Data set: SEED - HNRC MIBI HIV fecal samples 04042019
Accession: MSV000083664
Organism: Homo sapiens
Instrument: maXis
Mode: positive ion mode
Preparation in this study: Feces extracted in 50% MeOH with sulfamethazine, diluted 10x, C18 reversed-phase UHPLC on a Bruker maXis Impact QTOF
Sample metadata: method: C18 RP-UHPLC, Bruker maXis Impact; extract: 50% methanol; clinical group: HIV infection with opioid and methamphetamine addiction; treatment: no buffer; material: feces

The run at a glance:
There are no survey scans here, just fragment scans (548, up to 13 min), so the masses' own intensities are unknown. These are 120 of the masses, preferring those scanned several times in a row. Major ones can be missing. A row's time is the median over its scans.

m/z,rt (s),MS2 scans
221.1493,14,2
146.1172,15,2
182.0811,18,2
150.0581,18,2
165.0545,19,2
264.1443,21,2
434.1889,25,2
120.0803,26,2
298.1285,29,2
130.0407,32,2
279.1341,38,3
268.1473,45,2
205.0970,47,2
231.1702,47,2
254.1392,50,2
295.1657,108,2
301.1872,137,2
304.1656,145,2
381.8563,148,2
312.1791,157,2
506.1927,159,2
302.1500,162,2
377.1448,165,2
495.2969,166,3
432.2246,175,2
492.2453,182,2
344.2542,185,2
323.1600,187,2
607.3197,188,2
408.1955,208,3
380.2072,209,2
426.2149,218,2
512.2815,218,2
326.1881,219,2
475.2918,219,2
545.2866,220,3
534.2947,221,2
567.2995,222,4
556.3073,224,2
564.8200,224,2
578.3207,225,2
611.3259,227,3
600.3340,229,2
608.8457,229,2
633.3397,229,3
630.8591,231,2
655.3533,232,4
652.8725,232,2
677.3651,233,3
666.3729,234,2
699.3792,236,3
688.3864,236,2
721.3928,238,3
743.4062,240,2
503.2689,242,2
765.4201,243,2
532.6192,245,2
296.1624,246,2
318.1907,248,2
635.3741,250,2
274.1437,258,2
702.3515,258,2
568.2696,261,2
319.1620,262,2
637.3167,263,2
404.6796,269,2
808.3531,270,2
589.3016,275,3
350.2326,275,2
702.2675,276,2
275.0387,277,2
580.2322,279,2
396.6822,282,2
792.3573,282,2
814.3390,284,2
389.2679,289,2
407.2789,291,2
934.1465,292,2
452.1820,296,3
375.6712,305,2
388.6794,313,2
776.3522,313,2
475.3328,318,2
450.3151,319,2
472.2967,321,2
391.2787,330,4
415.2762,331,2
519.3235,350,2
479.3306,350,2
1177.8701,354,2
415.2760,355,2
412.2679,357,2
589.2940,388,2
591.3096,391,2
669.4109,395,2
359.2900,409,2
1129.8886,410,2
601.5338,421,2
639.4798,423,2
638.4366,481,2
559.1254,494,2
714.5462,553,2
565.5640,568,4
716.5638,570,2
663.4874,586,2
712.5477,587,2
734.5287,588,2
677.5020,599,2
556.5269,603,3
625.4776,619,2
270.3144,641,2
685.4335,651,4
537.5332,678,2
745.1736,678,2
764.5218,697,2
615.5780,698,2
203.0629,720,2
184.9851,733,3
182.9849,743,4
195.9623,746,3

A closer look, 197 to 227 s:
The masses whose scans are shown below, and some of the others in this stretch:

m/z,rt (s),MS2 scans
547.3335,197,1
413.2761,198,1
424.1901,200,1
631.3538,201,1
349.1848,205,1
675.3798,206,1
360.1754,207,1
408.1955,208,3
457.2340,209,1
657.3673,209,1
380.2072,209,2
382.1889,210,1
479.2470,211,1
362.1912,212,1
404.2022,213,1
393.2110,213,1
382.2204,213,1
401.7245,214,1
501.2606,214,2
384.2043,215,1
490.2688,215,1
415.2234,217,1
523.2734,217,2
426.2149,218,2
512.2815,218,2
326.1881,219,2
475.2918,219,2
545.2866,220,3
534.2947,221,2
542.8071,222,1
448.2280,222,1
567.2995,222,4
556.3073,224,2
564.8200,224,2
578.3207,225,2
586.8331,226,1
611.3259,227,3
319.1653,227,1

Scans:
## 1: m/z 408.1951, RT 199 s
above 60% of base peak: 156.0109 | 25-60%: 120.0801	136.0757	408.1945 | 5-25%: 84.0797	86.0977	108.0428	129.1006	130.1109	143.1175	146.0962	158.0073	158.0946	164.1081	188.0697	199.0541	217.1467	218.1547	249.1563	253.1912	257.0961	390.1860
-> [M+H]+ of C20H29N3O4S; best candidate, uncertain: CC(C)(O)CN(CC(O)C(N)Cc1ccccc1)S(=O)(=O)c1ccc(N)cc1. Class: Benzene and substituted derivatives. A better scan would help confirm this.
Peaks:
  84.0797: C5H10N+
  108.0428: C6H6NO+
  120.0801: C8H10N+
  129.1006: C6H13N2O+
  136.0757: C8H10NO+
  143.1175: C7H15N2O+
  146.0962: C10H12N+
  156.0109: C6H6NO2S+
  188.0697: C11H10NO2+
  218.1547: C14H20NO+ (loss of C6H10N2O3S)
  253.1912: C14H25N2O2+ (loss of C6H5NO2S)
  257.0961: C11H17N2O3S+ (loss of C9H13NO)
  390.1860: C20H28N3O3S+ (loss of H2O)
  408.1945: precursor
Possible structures for C20H29N3O4S [M+H]+ (probability):
  CC(C)(O)CN(CC(O)C(N)Cc1ccccc1)S(=O)(=O)c1ccc(N)cc1 (0.57)
  none of these (0.43)

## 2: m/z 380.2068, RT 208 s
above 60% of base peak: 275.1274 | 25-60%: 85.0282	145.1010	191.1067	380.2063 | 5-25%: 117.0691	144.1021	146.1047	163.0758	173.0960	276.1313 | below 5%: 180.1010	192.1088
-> Likely formula C20H29NO6 ([M+H]+, ion C20H30NO6+). Class: Fatty Acyls.
Peaks:
  85.0282: C4H5O2+
  117.0691: C9H9+
  144.1021: C7H14NO2+
  145.1010: C11H13+
  163.0758: C10H11O2+
  173.0960: C12H13O+
  180.1010: C10H14NO2+
  191.1067: C12H15O2+ (loss of C8H15NO4)
  275.1274: C16H19O4+ (loss of C4H11NO2)
  380.2063: precursor
Possible structures for C20H29NO6 [M+H]+ (probability):
  CC(Cc1ccc(C(C)C(=O)O)cc1)C(=O)OC(CC(=O)[O-])C[N+](C)(C)C (in silico) (0.12)
  CC(Cc1ccc(C(C)C(=O)OC(CC(=O)[O-])C[N+](C)(C)C)cc1)C(=O)O (in silico) (0.06)
  none of these (0.82)

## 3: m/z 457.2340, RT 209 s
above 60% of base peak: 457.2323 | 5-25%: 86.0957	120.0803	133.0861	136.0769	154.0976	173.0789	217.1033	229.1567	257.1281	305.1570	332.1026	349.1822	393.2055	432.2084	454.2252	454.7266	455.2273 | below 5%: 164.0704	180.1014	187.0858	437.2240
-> By mass alone: 120.0803 C8H10N+, 86.0957 C5H12N+. Possible markers: 120.0803 (phenylalanine immonium), 86.0957 (leucine or isoleucine immonium).

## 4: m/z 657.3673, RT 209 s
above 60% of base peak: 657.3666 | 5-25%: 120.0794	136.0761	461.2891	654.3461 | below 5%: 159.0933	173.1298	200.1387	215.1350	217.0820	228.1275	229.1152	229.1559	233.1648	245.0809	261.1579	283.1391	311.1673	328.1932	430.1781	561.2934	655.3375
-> By mass alone: 136.0761 C8H10NO+. Possible markers: 136.0761 (tyrosine immonium).

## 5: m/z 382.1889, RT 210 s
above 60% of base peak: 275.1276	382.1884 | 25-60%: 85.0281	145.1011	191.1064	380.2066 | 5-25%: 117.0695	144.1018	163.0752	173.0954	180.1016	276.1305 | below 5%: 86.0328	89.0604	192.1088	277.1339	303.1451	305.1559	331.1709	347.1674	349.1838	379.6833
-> By mass alone: 145.1011 C11H13+, 117.0695 C9H9+, 85.0281 C4H5O2+.

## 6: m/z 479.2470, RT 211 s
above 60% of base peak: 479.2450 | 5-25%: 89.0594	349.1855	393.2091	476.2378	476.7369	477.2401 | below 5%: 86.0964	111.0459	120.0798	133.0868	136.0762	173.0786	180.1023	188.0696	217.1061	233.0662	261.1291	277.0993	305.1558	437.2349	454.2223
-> Losses from the precursor: C2H2O to 437.2349. By mass alone: 136.0762 C8H10NO+, 89.0594 C4H9O2+, 86.0964 C5H12N+. Possible markers: 136.0762 (tyrosine immonium), 89.0594 (polyethylene glycol unit), 86.0964 (leucine or isoleucine immonium).

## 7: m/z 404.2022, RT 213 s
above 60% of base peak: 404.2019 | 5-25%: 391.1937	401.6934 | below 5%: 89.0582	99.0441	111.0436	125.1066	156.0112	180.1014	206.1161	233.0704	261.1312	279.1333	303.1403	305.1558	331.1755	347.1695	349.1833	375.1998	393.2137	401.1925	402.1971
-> Ion formula probably C20H31NNaO6+. Another ion of the same compound would help confirm this.
Peaks:
  89.0582: C4H9O2+
  99.0441: C5H7O2+
  111.0436: C6H7O2+
  180.1014: C10H14NO2+

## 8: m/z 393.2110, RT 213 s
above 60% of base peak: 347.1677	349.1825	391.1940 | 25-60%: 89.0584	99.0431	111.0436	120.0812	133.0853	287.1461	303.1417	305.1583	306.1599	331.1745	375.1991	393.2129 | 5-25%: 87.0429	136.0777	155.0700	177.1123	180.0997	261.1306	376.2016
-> Precursor ion composition C18H33O9+; no structure assigned.
Peaks:
  87.0429: C4H7O2+
  89.0584: C4H9O2+
  99.0431: C5H7O2+
  111.0436: C6H7O2+
  133.0853: C6H13O3+
  155.0700: C8H11O3+
  177.1123: C8H17O4+
  261.1306: C12H21O6+ (loss of C6H12O3)
  287.1461: C14H23O6+ (loss of C4H10O3)
  303.1417: C14H23O7+ (loss of C4H10O2)
  305.1583: C14H25O7+ (loss of C4H8O2)
  331.1745: C16H27O7+ (loss of C2H6O2)
  347.1677: C16H27O8+ (loss of C2H6O)
  349.1825: C16H29O8+ (loss of C2H4O)
  375.1991: C18H31O8+ (loss of H2O)
  393.2129: precursor

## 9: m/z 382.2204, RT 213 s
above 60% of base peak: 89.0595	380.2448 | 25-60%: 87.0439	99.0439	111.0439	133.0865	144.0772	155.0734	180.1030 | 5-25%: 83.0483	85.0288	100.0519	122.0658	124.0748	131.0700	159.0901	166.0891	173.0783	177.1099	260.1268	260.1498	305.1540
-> Ion formula probably C20H32NO6+. A better scan would help confirm this.
Peaks:
  83.0483: C5H7O+
  85.0288: C4H5O2+
  87.0439: C4H7O2+
  89.0595: C4H9O2+
  99.0439: C5H7O2+
  111.0439: C6H7O2+
  124.0748: C7H10NO+
  131.0700: C6H11O3+
  133.0865: C6H13O3+
  260.1498: C12H22NO5+ (loss of C8H10O)

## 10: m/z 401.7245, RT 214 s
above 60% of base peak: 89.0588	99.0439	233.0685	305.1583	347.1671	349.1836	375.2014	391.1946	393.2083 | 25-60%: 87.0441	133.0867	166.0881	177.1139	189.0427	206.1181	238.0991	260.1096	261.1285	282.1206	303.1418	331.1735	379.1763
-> By mass alone: 89.0588 C4H9O2+, 87.0441 C4H7O2+. Possible markers: 89.0588 (polyethylene glycol unit).

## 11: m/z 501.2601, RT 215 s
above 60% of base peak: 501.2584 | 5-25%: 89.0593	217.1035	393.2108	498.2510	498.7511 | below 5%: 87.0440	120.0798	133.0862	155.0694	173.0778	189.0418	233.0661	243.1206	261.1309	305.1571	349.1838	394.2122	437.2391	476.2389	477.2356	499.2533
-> By mass alone: 89.0593 C4H9O2+, 87.0440 C4H7O2+. Possible markers: 89.0593 (polyethylene glycol unit).

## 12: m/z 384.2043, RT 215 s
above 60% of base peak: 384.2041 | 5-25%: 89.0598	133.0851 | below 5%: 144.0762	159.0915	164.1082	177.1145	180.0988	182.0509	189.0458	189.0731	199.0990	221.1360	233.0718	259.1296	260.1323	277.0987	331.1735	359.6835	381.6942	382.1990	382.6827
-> Ion formula probably C23H27N3NaO+. A better scan would help confirm this.

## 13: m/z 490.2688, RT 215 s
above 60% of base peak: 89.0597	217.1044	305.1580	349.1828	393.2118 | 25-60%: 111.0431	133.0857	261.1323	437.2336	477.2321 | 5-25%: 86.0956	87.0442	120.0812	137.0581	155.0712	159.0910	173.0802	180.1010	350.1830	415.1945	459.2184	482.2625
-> By mass alone: 159.0910 C10H11N2+, 120.0812 C8H10N+, 89.0597 C4H9O2+, 87.0442 C4H7O2+, 86.0956 C5H12N+. Possible markers: 159.0910 (tryptophan immonium), 120.0812 (phenylalanine immonium), 89.0597 (polyethylene glycol unit).

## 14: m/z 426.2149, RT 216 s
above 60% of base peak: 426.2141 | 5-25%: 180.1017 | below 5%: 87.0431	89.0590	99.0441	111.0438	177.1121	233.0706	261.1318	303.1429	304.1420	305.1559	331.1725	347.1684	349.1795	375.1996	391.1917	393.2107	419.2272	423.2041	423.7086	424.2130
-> Ion formula probably C22H28N5O4+. A better scan would help confirm this.
Peaks:
  87.0431: C4H7O2+
  99.0441: C5H7O2+
  111.0438: C6H7O2+
  180.1017: C10H14NO2+
  233.0706: C15H9N2O+ (loss of C7H19N3O3)
  261.1318: C13H17N4O2+ (loss of C9H11NO2)
  303.1429: C15H19N4O3+ (loss of C7H9NO)
  304.1420: C19H18N3O+ (loss of C3H10N2O3)
  347.1684: C17H23N4O4+ (loss of C5H5N)
  426.2141: precursor

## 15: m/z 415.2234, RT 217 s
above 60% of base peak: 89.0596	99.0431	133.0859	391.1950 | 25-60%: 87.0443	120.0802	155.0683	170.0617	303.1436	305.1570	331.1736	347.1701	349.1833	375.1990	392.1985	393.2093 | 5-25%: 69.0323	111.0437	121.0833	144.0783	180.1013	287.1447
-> Likely formula C23H30N2O5 ([M+H]+, ion C23H31N2O5+). Class: Phenols. A better scan would help confirm this.
Peaks:
  69.0323: C4H5O+
  87.0443: C4H7O2+
  99.0431: C5H7O2+
  111.0437: C6H7O2+
  120.0802: C8H10N+
  180.1013: C10H14NO2+
Possible structures for C23H30N2O5 [M+H]+ (probability):
  COc1cc(CCC(=O)NCCCCNC(=O)CCc2ccc(O)cc2)ccc1O (in silico) (0.16)
  none of these (0.84)

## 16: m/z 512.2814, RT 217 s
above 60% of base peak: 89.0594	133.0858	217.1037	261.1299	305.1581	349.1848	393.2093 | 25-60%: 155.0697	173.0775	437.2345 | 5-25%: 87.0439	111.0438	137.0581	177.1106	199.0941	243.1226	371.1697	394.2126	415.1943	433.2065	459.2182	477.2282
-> By mass alone: 89.0594 C4H9O2+, 87.0439 C4H7O2+. Possible markers: 89.0594 (polyethylene glycol unit). Formula candidates: C24H43NNaO9+, score 0.12.

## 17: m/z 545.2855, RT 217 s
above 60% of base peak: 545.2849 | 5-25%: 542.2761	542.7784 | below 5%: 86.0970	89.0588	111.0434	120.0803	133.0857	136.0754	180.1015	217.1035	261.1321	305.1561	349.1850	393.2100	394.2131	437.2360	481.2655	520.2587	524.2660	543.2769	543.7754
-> Losses from the precursor: CH2O2 + H2O to 481.2655. By mass alone: 120.0803 C8H10N+, 89.0588 C4H9O2+, 86.0970 C5H12N+.

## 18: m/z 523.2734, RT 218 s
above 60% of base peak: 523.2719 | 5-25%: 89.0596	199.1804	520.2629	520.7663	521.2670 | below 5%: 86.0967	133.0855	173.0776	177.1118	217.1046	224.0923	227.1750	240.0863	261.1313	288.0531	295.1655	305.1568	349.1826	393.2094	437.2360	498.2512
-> By mass alone: 89.0596 C4H9O2+, 86.0967 C5H12N+. Possible markers: 89.0596 (polyethylene glycol unit), 86.0967 (leucine or isoleucine immonium).

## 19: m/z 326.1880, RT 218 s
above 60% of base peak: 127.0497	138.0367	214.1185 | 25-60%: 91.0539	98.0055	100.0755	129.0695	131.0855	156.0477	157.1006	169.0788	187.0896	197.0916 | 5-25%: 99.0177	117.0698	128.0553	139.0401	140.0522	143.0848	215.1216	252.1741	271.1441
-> By mass alone: 157.1006 C12H13+, 143.0848 C11H11+, 131.0855 C10H11+, 129.0695 C10H9+, 117.0698 C9H9+, 99.0177 C3H3N2O2+, 91.0539 C7H7+. Possible markers: 91.0539 (benzyl or tropylium).

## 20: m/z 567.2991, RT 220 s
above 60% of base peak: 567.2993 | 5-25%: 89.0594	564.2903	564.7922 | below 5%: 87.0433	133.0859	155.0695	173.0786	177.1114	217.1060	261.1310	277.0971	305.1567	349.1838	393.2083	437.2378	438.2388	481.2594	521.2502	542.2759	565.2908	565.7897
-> By mass alone: 89.0594 C4H9O2+, 87.0433 C4H7O2+. Possible markers: 89.0594 (polyethylene glycol unit).

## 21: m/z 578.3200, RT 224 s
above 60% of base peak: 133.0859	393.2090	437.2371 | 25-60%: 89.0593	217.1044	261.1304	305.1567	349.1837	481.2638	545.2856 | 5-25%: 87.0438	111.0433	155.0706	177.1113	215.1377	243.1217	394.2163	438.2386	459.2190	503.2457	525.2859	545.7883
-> By mass alone: 89.0593 C4H9O2+, 87.0438 C4H7O2+. Possible markers: 89.0593 (polyethylene glycol unit).

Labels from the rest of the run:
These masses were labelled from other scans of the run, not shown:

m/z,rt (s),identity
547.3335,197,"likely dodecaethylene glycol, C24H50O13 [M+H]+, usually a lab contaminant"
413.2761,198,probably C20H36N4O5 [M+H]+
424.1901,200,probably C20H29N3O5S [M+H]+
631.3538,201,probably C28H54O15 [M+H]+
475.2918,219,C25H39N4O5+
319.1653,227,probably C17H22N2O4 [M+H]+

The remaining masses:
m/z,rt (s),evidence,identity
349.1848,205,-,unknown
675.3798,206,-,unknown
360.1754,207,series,"probably an ethoxylated polymer, in a series 44.026 Da apart in neutral mass"
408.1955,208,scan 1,"tentatively CC(C)(O)CN(CC(O)C(N)Cc1ccccc1)S(=O)(=O)c1ccc(N)cc1, C20H29N3O4S [M+H]+"
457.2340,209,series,"probably an ethoxylated polymer, in a series 44.026 Da apart in neutral mass"
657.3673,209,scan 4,unknown
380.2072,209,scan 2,probably C20H29NO6 [M+H]+
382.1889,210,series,"probably an ethoxylated polymer, in a series 44.026 Da apart in neutral mass"
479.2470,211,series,"probably an ethoxylated polymer, in a series 44.026 Da apart in neutral mass"
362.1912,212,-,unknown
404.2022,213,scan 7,"tentatively C20H31NNaO6+, in a PEG-type series, so probably a contaminant"
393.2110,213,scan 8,C18H33O9+
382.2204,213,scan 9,tentatively C20H32NO6+
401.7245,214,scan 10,unknown
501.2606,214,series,"probably an ethoxylated polymer, in a series 44.026 Da apart in neutral mass"
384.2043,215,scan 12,tentatively C23H27N3NaO+
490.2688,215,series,"probably an ethoxylated polymer, in a series 44.026 Da apart in neutral mass"
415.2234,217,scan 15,probably C23H30N2O5 [M+H]+
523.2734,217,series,"probably an ethoxylated polymer, in a series 44.026 Da apart in neutral mass"
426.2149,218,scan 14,tentatively C22H28N5O4+
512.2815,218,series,"probably an ethoxylated polymer, in a series 44.026 Da apart in neutral mass"
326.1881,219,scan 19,unknown
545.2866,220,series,"probably an ethoxylated polymer, in a series 44.026 Da apart in neutral mass"
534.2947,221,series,"probably an ethoxylated polymer, in a series 44.026 Da apart in neutral mass"
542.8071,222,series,"probably an ethoxylated polymer, in a series 44.026 Da apart in neutral mass"
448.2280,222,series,"probably an ethoxylated polymer, in a series 44.026 Da apart in neutral mass"
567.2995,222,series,"probably an ethoxylated polymer, in a series 44.026 Da apart in neutral mass"
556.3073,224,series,"probably an ethoxylated polymer, in a series 44.026 Da apart in neutral mass"
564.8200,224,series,"probably an ethoxylated polymer, in a series 44.026 Da apart in neutral mass"
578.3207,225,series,"probably an ethoxylated polymer, in a series 44.026 Da apart in neutral mass"
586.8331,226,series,"probably an ethoxylated polymer, in a series 44.026 Da apart in neutral mass"
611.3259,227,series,"probably an ethoxylated polymer, in a series 44.026 Da apart in neutral mass"